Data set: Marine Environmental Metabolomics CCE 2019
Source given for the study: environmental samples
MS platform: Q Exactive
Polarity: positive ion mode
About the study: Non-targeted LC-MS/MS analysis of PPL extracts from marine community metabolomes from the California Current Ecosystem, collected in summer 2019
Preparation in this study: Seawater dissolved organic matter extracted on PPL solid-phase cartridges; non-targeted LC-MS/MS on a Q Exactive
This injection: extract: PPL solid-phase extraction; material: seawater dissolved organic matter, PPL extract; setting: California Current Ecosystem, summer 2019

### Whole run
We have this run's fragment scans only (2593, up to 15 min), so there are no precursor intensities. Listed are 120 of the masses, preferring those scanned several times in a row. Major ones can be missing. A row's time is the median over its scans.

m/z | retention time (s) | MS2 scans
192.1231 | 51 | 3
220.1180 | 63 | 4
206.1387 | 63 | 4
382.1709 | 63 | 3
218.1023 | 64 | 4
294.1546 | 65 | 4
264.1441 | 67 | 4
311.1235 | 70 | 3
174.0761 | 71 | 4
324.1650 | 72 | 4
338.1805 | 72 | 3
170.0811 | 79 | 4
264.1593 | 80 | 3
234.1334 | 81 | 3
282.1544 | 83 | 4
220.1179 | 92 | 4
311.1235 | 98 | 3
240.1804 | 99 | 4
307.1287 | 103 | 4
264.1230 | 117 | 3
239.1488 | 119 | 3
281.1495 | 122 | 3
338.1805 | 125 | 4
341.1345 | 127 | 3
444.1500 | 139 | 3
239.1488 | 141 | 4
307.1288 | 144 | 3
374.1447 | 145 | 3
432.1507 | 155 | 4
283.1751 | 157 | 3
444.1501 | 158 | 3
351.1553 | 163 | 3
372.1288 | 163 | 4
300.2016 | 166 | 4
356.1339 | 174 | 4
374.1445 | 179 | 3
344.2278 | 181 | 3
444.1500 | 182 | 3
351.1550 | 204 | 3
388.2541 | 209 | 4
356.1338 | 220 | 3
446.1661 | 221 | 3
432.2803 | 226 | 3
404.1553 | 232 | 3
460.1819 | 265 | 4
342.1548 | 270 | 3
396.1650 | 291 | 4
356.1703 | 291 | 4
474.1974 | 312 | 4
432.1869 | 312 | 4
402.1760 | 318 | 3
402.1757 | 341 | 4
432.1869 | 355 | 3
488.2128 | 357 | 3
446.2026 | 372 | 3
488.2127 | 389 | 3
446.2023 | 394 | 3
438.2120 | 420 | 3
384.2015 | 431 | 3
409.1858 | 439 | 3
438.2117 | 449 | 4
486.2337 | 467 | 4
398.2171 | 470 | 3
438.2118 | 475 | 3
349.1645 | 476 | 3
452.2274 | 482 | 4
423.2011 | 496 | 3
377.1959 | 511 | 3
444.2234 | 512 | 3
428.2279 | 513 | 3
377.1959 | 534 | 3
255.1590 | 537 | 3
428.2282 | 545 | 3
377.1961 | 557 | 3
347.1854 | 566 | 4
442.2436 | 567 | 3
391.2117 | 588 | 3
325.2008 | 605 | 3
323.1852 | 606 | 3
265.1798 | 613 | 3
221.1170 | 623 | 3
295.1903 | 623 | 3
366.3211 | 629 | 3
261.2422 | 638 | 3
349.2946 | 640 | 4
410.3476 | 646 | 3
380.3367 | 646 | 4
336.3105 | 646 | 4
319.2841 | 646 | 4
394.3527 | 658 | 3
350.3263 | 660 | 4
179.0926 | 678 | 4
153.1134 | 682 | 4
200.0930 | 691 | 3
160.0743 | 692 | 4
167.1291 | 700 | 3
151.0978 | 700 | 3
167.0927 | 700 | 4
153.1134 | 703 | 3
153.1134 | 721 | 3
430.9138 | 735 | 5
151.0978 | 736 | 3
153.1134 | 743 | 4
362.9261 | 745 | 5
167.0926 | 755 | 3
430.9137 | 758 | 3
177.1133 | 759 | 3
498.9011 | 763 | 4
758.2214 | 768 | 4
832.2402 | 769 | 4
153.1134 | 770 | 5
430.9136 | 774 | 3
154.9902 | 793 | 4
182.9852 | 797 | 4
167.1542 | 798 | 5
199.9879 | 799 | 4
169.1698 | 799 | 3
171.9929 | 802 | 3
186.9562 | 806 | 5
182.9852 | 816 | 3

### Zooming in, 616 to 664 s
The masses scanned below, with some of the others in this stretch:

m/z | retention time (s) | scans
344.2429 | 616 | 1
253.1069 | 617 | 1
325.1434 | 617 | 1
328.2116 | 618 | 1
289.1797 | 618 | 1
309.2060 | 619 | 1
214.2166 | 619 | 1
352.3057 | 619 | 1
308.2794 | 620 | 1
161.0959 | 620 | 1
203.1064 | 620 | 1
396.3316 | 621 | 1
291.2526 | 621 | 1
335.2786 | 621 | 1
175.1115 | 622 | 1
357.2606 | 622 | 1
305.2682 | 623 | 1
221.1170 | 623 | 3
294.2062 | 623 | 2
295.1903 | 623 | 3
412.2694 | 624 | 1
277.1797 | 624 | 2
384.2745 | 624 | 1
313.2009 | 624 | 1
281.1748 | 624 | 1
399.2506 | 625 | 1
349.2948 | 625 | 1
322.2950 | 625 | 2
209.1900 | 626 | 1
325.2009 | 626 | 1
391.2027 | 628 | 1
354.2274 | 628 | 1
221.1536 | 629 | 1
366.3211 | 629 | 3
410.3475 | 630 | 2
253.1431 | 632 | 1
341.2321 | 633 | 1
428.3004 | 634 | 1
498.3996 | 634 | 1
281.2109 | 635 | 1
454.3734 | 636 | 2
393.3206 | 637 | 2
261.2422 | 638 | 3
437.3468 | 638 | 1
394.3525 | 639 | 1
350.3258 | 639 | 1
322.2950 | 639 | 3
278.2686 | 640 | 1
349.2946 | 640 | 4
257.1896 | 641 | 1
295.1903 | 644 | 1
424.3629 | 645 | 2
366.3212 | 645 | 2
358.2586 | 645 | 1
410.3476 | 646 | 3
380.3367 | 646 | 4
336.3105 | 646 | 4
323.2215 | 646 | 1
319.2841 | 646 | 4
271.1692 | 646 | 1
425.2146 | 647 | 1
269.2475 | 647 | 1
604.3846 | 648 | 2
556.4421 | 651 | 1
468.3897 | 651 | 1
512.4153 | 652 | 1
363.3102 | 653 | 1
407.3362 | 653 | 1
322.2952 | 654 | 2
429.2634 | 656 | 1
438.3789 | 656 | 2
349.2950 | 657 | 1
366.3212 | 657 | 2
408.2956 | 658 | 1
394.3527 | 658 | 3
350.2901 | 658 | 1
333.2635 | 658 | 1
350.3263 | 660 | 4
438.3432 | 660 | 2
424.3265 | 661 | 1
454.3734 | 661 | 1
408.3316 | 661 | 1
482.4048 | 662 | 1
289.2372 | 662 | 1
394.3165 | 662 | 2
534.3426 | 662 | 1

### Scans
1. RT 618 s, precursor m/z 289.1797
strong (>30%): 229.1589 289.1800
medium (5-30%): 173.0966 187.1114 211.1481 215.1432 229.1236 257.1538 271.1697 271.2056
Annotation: The ion is C18H25O3+.
Peaks: 173.0966 C12H13O+; 211.1481 C16H19+ (C2H6O3 lost); 215.1432 C15H19O+ (C3H6O2 lost); 229.1236 C15H17O2+ (C3H8O lost); 229.1589 C16H21O+ (C2H4O2 lost); 257.1538 C17H21O2+ (CH4O lost); 271.1697 C18H23O2+ (H2O lost); 289.1800 C18H25O3+ precursor

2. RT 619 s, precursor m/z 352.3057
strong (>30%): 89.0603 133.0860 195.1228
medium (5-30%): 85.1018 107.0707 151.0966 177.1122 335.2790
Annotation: Ion C18H42NO5+, likely [M+NH4]+ of C18H38O5; structure open. Class: Organooxygen compounds.
Ranked candidates for C18H38O5 [M+NH4]+: 2-[2-[2-(2-decoxyethoxy)ethoxy]ethoxy]ethanol, CCCCCCCCCCOCCOCCOCCOCCO: 0.37; 2-[2-[2-[2-(8-methylnonoxy)ethoxy]ethoxy]ethoxy]ethanol, CC(C)CCCCCCCOCCOCCOCCOCCO: 0.05; none of these: 0.58
Peaks: 85.1018 C6H13+; 107.0707 C4H11O3+; 151.0966 C6H15O4+; 195.1228 C8H19O5+

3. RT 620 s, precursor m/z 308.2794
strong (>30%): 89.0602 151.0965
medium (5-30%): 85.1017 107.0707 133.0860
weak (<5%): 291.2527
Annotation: Tentatively 2-[2-(2-decoxyethoxy)ethoxy]ethanol, CCCCCCCCCCOCCOCCOCCO or a related isomer (C16H34O4, [M+NH4]+).
Peaks: 85.1017 C6H13+; 107.0707 C4H11O3+; 151.0965 C6H15O4+

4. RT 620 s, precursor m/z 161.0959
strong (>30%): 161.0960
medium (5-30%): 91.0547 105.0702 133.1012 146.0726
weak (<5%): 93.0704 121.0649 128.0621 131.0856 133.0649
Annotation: The ion is C11H13O+.
Ranked candidates: 2,8-dimethyl-3,4-dihydro-2H-chromen-4-ol, Cc1cccc2c1OC(C)CC2O as [M+H-H2O]+: 0.04; 2,6-dimethyl-2H-chromene, Cc1ccc2c(c1)C=CC(C)O2 as [M+H]+: 0.03; 2,7-dimethyl-2H-chromene, Cc1ccc2c(c1)OC(C)C=C2 as [M+H]+: 0.03; Cc1ccc2c(c1)C(O)C(C)CO2 as [M+H-H2O]+ (in silico): 0.03; none of these: 0.87
Peaks: 91.0547 C7H7+ (C4H6O lost); 93.0704 C7H9+ (C4H4O lost); 105.0702 C8H9+ (C3H4O lost); 121.0649 C8H9O+ (C3H4 lost); 131.0856 C10H11+ (CH2O lost); 133.0649 C9H9O+ (C2H4 lost); 133.1012 C10H13+ (CO lost); 146.0726 C10H10O+•; 161.0960 C11H13O+ precursor

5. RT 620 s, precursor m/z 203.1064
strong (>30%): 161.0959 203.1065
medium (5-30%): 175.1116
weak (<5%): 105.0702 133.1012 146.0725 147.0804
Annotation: The ion is C13H15O2+.
Peaks: 105.0702 C8H9+ (C5H6O2 lost); 133.1012 C10H13+ (C3H2O2 lost); 161.0959 C11H13O+ (C2H2O lost); 175.1116 C12H15O+ (CO lost); 203.1065 C13H15O2+ precursor

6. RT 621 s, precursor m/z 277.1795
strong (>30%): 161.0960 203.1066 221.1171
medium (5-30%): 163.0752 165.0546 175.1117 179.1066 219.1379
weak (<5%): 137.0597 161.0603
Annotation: The ion is C17H25O3+.
Ranked candidates for C17H24O3 [M+H]+: CC(C)(C)C1=CC(=CC(=O)CO)C=C(C(C)(C)C)C1=O: 0.10; none of these: 0.90
Peaks: 161.0960 C11H13O+; 163.0752 C10H11O2+; 165.0546 C9H9O3+; 175.1117 C12H15O+; 179.1066 C11H15O2+ (C6H10O lost); 203.1066 C13H15O2+ (C4H10O lost); 219.1379 C14H19O2+ (C3H6O lost); 221.1171 C13H17O3+ (C4H8 lost)

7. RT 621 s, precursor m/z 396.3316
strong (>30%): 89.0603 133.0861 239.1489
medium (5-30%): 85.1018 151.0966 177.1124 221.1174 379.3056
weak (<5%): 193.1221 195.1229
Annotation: Tentatively 2-[2-[2-[2-(2-decoxyethoxy)ethoxy]ethoxy]ethoxy]ethanol, CCCCCCCCCCOCCOCCOCCOCCOCCO or a related isomer (C20H42O6, [M+NH4]+). Class: Organooxygen compounds.
Peaks: 85.1018 C6H13+; 89.0603 C4H9O2+; 133.0861 C6H13O3+; 151.0966 C6H15O4+; 177.1124 C8H17O4+; 193.1221 C12H17O2+; 195.1229 C8H19O5+; 239.1489 C10H23O6+

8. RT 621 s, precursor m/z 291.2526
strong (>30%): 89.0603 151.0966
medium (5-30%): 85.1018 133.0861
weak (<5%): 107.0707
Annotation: Comes out with scan 3, and the two masses fit one molecule, C16H34O4, as [M+NH4]+ there and [M+H]+ here. So this ion is probably C16H35O4+.
Peaks: 85.1018 C6H13+; 107.0707 C4H11O3+; 151.0966 C6H15O4+

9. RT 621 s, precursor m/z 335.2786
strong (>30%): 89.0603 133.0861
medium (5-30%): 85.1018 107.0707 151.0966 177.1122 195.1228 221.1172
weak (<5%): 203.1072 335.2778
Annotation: Appears at about the same time as scan 2, and the two masses fit one molecule, C18H38O5, as [M+NH4]+ there and [M+H]+ here. So this ion is probably C18H39O5+.
Peaks: 85.1018 C6H13+; 107.0707 C4H11O3+; 151.0966 C6H15O4+; 195.1228 C8H19O5+; 335.2778 C18H39O5+ precursor

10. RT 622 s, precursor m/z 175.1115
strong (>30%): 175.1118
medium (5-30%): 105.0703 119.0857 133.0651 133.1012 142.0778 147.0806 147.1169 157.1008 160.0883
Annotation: The ion is C12H15O+.
Peaks: 105.0703 C8H9+ (C4H6O lost); 119.0857 C9H11+ (C3H4O lost); 133.0651 C9H9O+ (C3H6 lost); 133.1012 C10H13+ (C2H2O lost); 142.0778 C11H10+•; 147.0806 C10H11O+ (C2H4 lost); 147.1169 C11H15+ (CO lost); 157.1008 C12H13+ (H2O lost); 160.0883 C11H12O+•; 175.1118 C12H15O+ precursor

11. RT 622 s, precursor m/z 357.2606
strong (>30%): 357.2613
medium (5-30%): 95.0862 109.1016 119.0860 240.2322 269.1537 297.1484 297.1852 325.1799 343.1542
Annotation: Elutes with scan 2, and the two masses fit one molecule, C18H38O5, as [M+NH4]+ there and [M+Na]+ here. So this ion is probably C18H38NaO5+.

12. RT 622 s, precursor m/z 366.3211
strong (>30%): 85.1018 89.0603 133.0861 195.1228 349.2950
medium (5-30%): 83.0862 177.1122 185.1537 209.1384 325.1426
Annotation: Ion C19H44NO5+, likely [M+NH4]+ of C19H40O5; structure open. Class: Organooxygen compounds.
Peaks: 83.0862 C6H11+; 85.1018 C6H13+; 185.1537 C11H21O2+; 195.1228 C8H19O5+; 209.1384 C9H21O5+; 349.2950 C19H41O5+ (NH3 lost)

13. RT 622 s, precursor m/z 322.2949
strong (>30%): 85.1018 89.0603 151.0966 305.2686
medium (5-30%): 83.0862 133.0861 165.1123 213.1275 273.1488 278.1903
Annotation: Tentatively 2-[2-(2-undecoxyethoxy)ethoxy]ethanol, CCCCCCCCCCCOCCOCCOCCO or a related isomer (C17H36O4, [M+NH4]+). Class: Organooxygen compounds.
Peaks: 83.0862 C6H11+; 85.1018 C6H13+; 151.0966 C6H15O4+; 165.1123 C7H17O4+

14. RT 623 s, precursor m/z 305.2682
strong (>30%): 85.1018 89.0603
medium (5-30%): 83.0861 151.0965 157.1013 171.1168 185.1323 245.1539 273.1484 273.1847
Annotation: Ion C17H37O4+, likely [M+H]+ of C17H36O4; structure open. Class: Organooxygen compounds.
Peaks: 83.0861 C6H11+; 85.1018 C6H13+; 151.0965 C6H15O4+

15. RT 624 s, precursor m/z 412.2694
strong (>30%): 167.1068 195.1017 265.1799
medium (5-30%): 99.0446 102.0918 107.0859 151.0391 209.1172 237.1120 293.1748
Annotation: The ion is C22H38NO6+.
Peaks: 99.0446 C5H7O2+; 107.0859 C8H11+; 151.0391 C8H7O3+; 167.1068 C10H15O2+; 195.1017 C11H15O3+; 209.1172 C12H17O3+; 265.1799 C16H25O3+

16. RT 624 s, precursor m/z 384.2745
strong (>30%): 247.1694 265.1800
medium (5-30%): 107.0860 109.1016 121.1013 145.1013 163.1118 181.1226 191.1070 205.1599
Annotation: Ion C21H38NO5+, likely [M+NH4]+ of C21H34O5; structure open.
Peaks: 107.0860 C8H11+; 109.1016 C8H13+; 121.1013 C9H13+; 145.1013 C11H13+; 163.1118 C11H15O+; 181.1226 C11H17O2+; 191.1070 C12H15O2+; 205.1599 C14H21O+; 265.1800 C16H25O3+

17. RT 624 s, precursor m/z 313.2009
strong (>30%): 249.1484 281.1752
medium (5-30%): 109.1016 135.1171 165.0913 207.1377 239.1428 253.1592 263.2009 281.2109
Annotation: Ion C17H29O5+, likely [M+H]+ of C17H28O5; structure open.

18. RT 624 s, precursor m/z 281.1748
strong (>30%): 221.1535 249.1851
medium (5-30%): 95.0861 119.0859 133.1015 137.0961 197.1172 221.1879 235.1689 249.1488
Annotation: Ion C16H25O4+, likely [M+H]+ of C16H24O4; structure open.
Peaks: 95.0861 C7H11+; 119.0859 C9H11+; 133.1015 C10H13+; 137.0961 C9H13O+; 197.1172 C11H17O3+ (C5H8O lost); 221.1535 C14H21O2+ (C2H4O2 lost); 249.1488 C15H21O3+ (CH4O lost)

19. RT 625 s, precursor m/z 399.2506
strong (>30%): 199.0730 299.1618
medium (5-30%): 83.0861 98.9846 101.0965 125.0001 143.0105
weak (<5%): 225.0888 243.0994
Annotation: Best structure, with high confidence: Tri(butoxyethyl)phosphate, CCCCOCCOP(=O)(OCCOCCCC)OCCOCCCC (C18H39O7P, [M+H]+). Class: Organic phosphoric acids and derivatives.
Ranked candidates for C18H39O7P [M+H]+: Tri(butoxyethyl)phosphate, CCCCOCCOP(=O)(OCCOCCCC)OCCOCCCC: 0.90; none of these: 0.10
Peaks: 83.0861 C6H11+; 98.9846 H4O4P+; 101.0965 C6H13O+ (*CCOCCCC); 125.0001 C2H6O4P+; 143.0105 C2H8O5P+; 199.0730 C6H16O5P+

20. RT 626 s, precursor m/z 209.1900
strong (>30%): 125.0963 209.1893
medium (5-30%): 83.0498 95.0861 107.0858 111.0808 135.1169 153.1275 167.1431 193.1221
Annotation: Ion C14H25O+, likely [M+H]+ of C14H24O; structure open.
Peaks: 83.0498 C5H7O+; 95.0861 C7H11+; 107.0858 C8H11+; 111.0808 C7H11O+ (C7H14 lost); 125.0963 C8H13O+ (C6H12 lost); 135.1169 C10H15+ (C4H10O lost); 153.1275 C10H17O+ (C4H8 lost); 167.1431 C11H19O+ (C3H6 lost); 209.1893 C14H25O+ precursor

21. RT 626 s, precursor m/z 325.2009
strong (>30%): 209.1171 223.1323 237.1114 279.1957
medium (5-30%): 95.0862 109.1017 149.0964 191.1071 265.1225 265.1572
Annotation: Ion C18H29O5+, likely [M+H]+ of C18H28O5; structure open.
Peaks: 95.0862 C7H11+; 109.1017 C8H13+; 149.0964 C10H13O+; 191.1071 C12H15O2+; 209.1171 C12H17O3+; 279.1957 C17H27O3+ (CH2O2 lost)

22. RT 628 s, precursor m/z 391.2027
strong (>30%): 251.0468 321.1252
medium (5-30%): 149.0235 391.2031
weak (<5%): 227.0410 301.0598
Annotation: Ion C22H32O4P+, likely [M+H]+ of C22H31O4P; structure open. Class: Organic phosphoric acids and derivatives.
Ranked candidates for C22H31O4P [M+H]+: bis[4-(2-methylbutan-2-yl)phenyl] hydrogen phosphate, CCC(C)(C)c1ccc(OP(=O)(O)Oc2ccc(C(C)(C)CC)cc2)cc1: 0.11; none of these: 0.89
Peaks: 251.0468 C12H12O4P+; 391.2031 C22H32O4P+ precursor

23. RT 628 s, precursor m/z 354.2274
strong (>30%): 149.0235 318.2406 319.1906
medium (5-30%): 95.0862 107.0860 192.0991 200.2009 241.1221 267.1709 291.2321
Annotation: Tentative composition C19H32NO5+. This spectrum alone may not be enough to confirm it.
Peaks: 95.0862 C7H11+; 107.0860 C8H11+; 149.0235 C8H5O3+; 200.2009 C12H26NO+; 319.1906 C19H27O4+ (H2O + NH3 lost)

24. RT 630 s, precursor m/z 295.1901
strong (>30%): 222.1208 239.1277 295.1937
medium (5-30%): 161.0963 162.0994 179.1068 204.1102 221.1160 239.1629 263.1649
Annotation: Losses from the precursor: CH4O to 263.1649, C4H8 to 239.1277. Small ions: 161.0963 C11H13O+.

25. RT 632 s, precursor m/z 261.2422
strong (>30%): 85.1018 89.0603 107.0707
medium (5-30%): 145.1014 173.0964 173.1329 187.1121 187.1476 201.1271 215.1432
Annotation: Tentatively 2-(2-undecoxyethoxy)ethanol, CCCCCCCCCCCOCCOCCO or a related isomer (C15H32O3, [M+H]+).
Ranked candidates for C15H32O3 [M+H]+: 2-(2-undecoxyethoxy)ethanol, CCCCCCCCCCCOCCOCCO: 0.24; none of these: 0.76
Peaks: 85.1018 C6H13+; 107.0707 C4H11O3+

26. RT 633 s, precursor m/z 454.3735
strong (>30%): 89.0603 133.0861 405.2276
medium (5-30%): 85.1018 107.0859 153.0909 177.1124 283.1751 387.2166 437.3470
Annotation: Tentatively CCCCCCCCCCCOCCOCCOCCOCCOCCOCCO or a related isomer (C23H48O7, [M+NH4]+). Class: Organooxygen compounds.
Peaks: 85.1018 C6H13+; 89.0603 C4H9O2+; 107.0859 C8H11+; 133.0861 C6H13O3+; 153.0909 C9H13O2+; 177.1124 C8H17O4+

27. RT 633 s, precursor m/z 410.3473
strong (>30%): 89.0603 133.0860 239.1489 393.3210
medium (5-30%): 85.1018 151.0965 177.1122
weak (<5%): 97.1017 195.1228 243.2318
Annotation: Tentatively 2-[2-[2-[2-(2-undecoxyethoxy)ethoxy]ethoxy]ethoxy]ethanol, CCCCCCCCCCCOCCOCCOCCOCCOCCO or a related isomer (C21H44O6, [M+NH4]+). Class: Organooxygen compounds.
Peaks: 85.1018 C6H13+; 97.1017 C7H13+; 151.0965 C6H15O4+; 195.1228 C8H19O5+; 239.1489 C10H23O6+

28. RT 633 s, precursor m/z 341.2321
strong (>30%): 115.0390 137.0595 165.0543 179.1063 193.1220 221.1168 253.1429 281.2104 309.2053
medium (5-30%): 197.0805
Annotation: Tentative composition C19H33O5+. This scan alone may not settle the call.

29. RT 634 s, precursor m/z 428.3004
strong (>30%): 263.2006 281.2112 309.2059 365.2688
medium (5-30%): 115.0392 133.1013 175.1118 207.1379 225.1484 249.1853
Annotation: Ion C23H42NO6+, likely [M+NH4]+ of C23H38O6; structure open.

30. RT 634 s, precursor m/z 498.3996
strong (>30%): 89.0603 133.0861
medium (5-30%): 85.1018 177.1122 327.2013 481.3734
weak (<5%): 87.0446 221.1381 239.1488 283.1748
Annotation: Tentatively CCCCCCCCCCCOCCOCCOCCOCCOCCOCCOCCO or a related isomer (C25H52O8, [M+NH4]+).
Peaks: 85.1018 C6H13+; 87.0446 C4H7O2+; 89.0603 C4H9O2+; 133.0861 C6H13O3+; 177.1122 C8H17O4+

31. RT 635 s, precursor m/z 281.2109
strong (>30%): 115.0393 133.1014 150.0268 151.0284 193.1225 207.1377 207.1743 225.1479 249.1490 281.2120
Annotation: The ion is C17H29O3+.
Peaks: 115.0393 C5H7O3+; 133.1014 C10H13+; 193.1225 C12H17O2+ (C5H12O lost); 207.1743 C14H23O+ (C3H6O2 lost); 281.2120 C17H29O3+ precursor

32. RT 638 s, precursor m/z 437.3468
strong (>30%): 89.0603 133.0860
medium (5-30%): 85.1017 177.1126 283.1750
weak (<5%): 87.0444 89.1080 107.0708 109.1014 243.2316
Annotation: Elutes with scan 26, and the two masses fit one molecule, C23H48O7, as [M+NH4]+ there and [M+H]+ here. So this ion is probably C23H49O7+.
Ranked candidates for C23H48O7 [M+H]+: CCCCCCCCCCCOCCOCCOCCOCCOCCOCCO: 0.43; none of these: 0.57
Peaks: 85.1017 C6H13+; 89.0603 C4H9O2+; 133.0860 C6H13O3+; 177.1126 C8H17O4+

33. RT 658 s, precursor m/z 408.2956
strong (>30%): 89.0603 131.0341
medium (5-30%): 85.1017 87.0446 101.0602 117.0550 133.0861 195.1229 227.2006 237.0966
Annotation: Ion C20H42NO7+, likely [M+NH4]+ of C20H38O7; structure open.
Ranked candidates for C20H38O7 [M+NH4]+: CCCCCCCCCCCOCCOCCOCCOC(=O)CC(=O)O (in silico): 0.10; none of these: 0.90
Peaks: 85.1017 C6H13+; 87.0446 C4H7O2+; 89.0603 C4H9O2+; 101.0602 C5H9O2+; 117.0550 C5H9O3+; 131.0341 C5H7O4+; 133.0861 C6H13O3+; 195.1229 C8H19O5+; 227.2006 C14H27O2+

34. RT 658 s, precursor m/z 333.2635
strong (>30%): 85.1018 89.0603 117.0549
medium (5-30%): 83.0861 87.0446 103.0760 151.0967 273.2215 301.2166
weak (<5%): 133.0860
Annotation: Ion C18H37O5+, likely [M+H]+ of C18H36O5; structure open.
Peaks: 83.0861 C6H11+; 85.1018 C6H13+; 87.0446 C4H7O2+; 103.0760 C5H11O2+; 117.0549 C5H9O3+; 151.0967 C6H15O4+

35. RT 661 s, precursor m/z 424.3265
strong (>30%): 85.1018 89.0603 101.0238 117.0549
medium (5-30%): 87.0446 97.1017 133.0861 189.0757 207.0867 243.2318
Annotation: Ion C21H46NO7+, likely [M+NH4]+ of C21H42O7; structure open.
Peaks: 85.1018 C6H13+; 87.0446 C4H7O2+; 89.0603 C4H9O2+; 97.1017 C7H13+; 101.0238 C4H5O3+; 117.0549 C5H9O3+; 133.0861 C6H13O3+; 189.0757 C8H13O5+; 207.0867 C8H15O6+

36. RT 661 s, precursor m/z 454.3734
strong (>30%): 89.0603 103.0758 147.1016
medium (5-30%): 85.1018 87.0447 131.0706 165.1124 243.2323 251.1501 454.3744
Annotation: Ion C23H52NO7+, likely [M+NH4]+ of C23H48O7; structure open.
Peaks: 85.1018 C6H13+; 87.0447 C4H7O2+; 89.0603 C4H9O2+; 103.0758 C5H11O2+; 131.0706 C6H11O3+; 147.1016 C7H15O3+; 165.1124 C7H17O4+; 243.2323 C15H31O2+; 454.3744 C23H52NO7+ precursor

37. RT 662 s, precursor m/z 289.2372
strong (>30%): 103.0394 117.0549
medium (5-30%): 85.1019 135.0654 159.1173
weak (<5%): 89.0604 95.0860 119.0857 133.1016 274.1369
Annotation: Ion C16H33O4+, likely [M+H]+ of C16H32O4; structure open.
Peaks: 85.1019 C6H13+; 95.0860 C7H11+; 103.0394 C4H7O3+; 117.0549 C5H9O3+; 119.0857 C9H11+; 133.1016 C10H13+; 135.0654 C5H11O4+

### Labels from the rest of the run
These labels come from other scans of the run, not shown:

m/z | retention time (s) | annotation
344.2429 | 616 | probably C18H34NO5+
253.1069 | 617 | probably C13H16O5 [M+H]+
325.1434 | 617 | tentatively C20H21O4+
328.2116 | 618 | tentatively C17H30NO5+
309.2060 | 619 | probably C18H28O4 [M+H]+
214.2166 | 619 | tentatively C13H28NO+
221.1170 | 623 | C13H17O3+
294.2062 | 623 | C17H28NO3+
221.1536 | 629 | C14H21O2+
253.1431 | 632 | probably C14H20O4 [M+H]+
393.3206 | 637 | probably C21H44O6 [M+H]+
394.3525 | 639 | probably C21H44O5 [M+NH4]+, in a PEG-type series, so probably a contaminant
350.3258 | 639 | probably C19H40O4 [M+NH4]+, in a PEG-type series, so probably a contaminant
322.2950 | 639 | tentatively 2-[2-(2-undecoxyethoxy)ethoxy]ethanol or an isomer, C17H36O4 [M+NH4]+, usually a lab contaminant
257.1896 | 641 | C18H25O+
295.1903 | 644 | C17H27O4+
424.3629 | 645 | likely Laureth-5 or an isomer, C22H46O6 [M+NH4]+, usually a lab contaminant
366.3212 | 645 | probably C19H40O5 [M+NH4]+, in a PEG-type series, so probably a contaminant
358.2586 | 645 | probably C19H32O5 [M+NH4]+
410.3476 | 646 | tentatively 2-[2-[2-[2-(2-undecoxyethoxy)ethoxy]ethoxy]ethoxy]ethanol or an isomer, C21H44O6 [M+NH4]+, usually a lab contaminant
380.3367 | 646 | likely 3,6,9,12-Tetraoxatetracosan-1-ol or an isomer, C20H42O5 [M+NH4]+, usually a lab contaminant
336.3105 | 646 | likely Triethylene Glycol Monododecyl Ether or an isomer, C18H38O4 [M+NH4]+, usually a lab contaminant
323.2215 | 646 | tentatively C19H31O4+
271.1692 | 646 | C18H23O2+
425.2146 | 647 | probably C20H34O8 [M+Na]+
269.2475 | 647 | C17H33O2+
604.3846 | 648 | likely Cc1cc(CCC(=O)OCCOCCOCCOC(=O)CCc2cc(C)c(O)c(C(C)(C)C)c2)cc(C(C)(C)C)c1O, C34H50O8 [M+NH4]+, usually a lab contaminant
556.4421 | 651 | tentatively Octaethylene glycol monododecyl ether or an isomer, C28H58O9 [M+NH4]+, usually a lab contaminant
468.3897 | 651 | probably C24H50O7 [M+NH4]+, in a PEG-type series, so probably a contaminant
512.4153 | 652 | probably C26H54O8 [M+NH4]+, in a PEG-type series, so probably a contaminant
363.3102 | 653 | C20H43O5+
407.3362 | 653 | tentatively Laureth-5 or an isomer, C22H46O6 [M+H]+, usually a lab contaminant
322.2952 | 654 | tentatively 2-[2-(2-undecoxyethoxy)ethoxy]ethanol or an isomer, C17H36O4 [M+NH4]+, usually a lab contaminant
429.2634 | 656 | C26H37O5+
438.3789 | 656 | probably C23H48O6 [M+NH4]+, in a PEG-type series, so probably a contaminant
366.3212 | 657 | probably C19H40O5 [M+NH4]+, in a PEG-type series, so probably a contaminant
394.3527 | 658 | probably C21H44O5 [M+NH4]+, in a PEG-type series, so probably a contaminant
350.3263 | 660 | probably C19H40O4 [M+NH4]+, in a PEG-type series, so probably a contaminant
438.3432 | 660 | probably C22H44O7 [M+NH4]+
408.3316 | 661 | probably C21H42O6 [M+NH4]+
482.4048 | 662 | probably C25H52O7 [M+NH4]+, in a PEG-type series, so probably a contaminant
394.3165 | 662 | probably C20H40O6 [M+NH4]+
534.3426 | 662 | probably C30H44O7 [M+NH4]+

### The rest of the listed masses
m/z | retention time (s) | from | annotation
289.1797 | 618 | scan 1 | C18H25O3+
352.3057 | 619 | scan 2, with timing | probably [M+NH4]+ of the molecule that gives 335.2786 (C18H38O5)
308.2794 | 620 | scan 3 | tentatively 2-[2-(2-decoxyethoxy)ethoxy]ethanol or an isomer, C16H34O4 [M+NH4]+, usually a lab contaminant
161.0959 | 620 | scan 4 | C11H13O+
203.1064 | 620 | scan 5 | C13H15O2+
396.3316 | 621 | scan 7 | tentatively 2-[2-[2-[2-(2-decoxyethoxy)ethoxy]ethoxy]ethoxy]ethanol or an isomer, C20H42O6 [M+NH4]+, usually a lab contaminant
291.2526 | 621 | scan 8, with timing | probably [M+H]+ of the molecule that gives 308.2794 (tentatively 2-[2-(2-decoxyethoxy)ethoxy]ethanol or an isomer), usually a lab contaminant
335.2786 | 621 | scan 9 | probably C18H38O5 [M+H]+
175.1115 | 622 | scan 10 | C12H15O+
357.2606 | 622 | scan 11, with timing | probably [M+Na]+ of the molecule that gives 335.2786 (C18H38O5)
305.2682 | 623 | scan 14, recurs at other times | probably C17H36O4 [M+H]+ (perhaps background, or a peak's tail)
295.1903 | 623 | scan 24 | no label
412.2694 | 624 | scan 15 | C22H38NO6+
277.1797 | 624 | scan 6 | C17H25O3+
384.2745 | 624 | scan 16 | probably C21H34O5 [M+NH4]+
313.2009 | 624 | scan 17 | probably C17H28O5 [M+H]+
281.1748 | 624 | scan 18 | probably C16H24O4 [M+H]+
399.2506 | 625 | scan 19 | Tri(butoxyethyl)phosphate, C18H39O7P [M+H]+, usually a lab contaminant
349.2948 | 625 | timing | probably [M+H]+ of the molecule that gives 366.3211 (C19H40O5), in a PEG-type series, so probably a contaminant
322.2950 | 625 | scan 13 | tentatively 2-[2-(2-undecoxyethoxy)ethoxy]ethanol or an isomer, C17H36O4 [M+NH4]+, usually a lab contaminant
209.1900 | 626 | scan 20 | probably C14H24O [M+H]+
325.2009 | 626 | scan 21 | probably C18H28O5 [M+H]+
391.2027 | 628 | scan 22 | probably C22H31O4P [M+H]+
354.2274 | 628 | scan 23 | tentatively C19H32NO5+
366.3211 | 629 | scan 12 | probably C19H40O5 [M+NH4]+, in a PEG-type series, so probably a contaminant
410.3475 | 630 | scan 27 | tentatively 2-[2-[2-[2-(2-undecoxyethoxy)ethoxy]ethoxy]ethoxy]ethanol or an isomer, C21H44O6 [M+NH4]+, usually a lab contaminant
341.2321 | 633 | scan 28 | tentatively C19H33O5+
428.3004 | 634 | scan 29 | probably C23H38O6 [M+NH4]+
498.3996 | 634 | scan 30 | tentatively CCCCCCCCCCCOCCOCCOCCOCCOCCOCCOCCO or an isomer, C25H52O8 [M+NH4]+, usually a lab contaminant
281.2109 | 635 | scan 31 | C17H29O3+
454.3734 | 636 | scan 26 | tentatively CCCCCCCCCCCOCCOCCOCCOCCOCCOCCO or an isomer, C23H48O7 [M+NH4]+, usually a lab contaminant
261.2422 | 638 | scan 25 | tentatively 2-(2-undecoxyethoxy)ethanol or an isomer, C15H32O3 [M+H]+, usually a lab contaminant
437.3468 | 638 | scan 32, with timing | probably [M+H]+ of the molecule that gives 454.3734 (tentatively CCCCCCCCCCCOCCOCCOCCOCCOCCOCCO or an isomer), usually a lab contaminant
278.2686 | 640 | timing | probably [M+NH4]+ of the molecule that gives 261.2422 (tentatively 2-(2-undecoxyethoxy)ethanol or an isomer), usually a lab contaminant
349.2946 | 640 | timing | probably [M+H]+ of the molecule that gives 366.3212 (C19H40O5), in a PEG-type series, so probably a contaminant
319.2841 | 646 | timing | probably [M+H]+ of the molecule that gives 336.3105 (likely Triethylene Glycol Monododecyl Ether or an isomer), usually a lab contaminant
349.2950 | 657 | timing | probably [M+H]+ of the molecule that gives 366.3212 (C19H40O5), in a PEG-type series, so probably a contaminant
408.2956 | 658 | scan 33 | probably C20H38O7 [M+NH4]+
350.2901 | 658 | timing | probably [M+NH4]+ of the molecule that gives 333.2635 (C18H36O5)
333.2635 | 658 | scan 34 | probably C18H36O5 [M+H]+
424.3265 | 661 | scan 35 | probably C21H42O7 [M+NH4]+
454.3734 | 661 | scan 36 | probably C23H48O7 [M+NH4]+, in a PEG-type series, so probably a contaminant
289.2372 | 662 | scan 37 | probably C16H32O4 [M+H]+

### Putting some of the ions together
- At 620 s, 2 masses probably come from one molecule, tentatively 2-[2-(2-decoxyethoxy)ethoxy]ethanol or an isomer (C16H34O4), usually a lab contaminant: 308.2794 [M+NH4]+ and 291.2526 [M+H]+.
- At 621 s, 3 masses probably come from one molecule, C18H38O5: 335.2786 [M+H]+, 357.2606 [M+Na]+ and 352.3057 [M+NH4]+.
- At 629 s, 2 masses probably come from one molecule, C19H40O5, in a PEG-type series, so probably a contaminant: 366.3211 [M+NH4]+ and 349.2948 [M+H]+.
- At 636 s, 2 masses probably come from one molecule, tentatively CCCCCCCCCCCOCCOCCOCCOCCOCCOCCO or an isomer (C23H48O7), usually a lab contaminant: 454.3734 [M+NH4]+ and 437.3468 [M+H]+.
- At 638 s, 2 masses probably come from one molecule, tentatively 2-(2-undecoxyethoxy)ethanol or an isomer (C15H32O3), usually a lab contaminant: 261.2422 [M+H]+ and 278.2686 [M+NH4]+.
- At 645 s, 2 masses probably come from one molecule, C19H40O5, in a PEG-type series, so probably a contaminant: 366.3212 [M+NH4]+ and 349.2946 [M+H]+.
- At 646 s, 2 masses probably come from one molecule, likely Triethylene Glycol Monododecyl Ether or an isomer (C18H38O4), usually a lab contaminant: 336.3105 [M+NH4]+ and 319.2841 [M+H]+.
- At 657 s, 2 masses probably come from one molecule, C19H40O5, in a PEG-type series, so probably a contaminant: 366.3212 [M+NH4]+ and 349.2950 [M+H]+.
- At 658 s, 2 masses probably come from one molecule, C18H36O5: 333.2635 [M+H]+ and 350.2901 [M+NH4]+.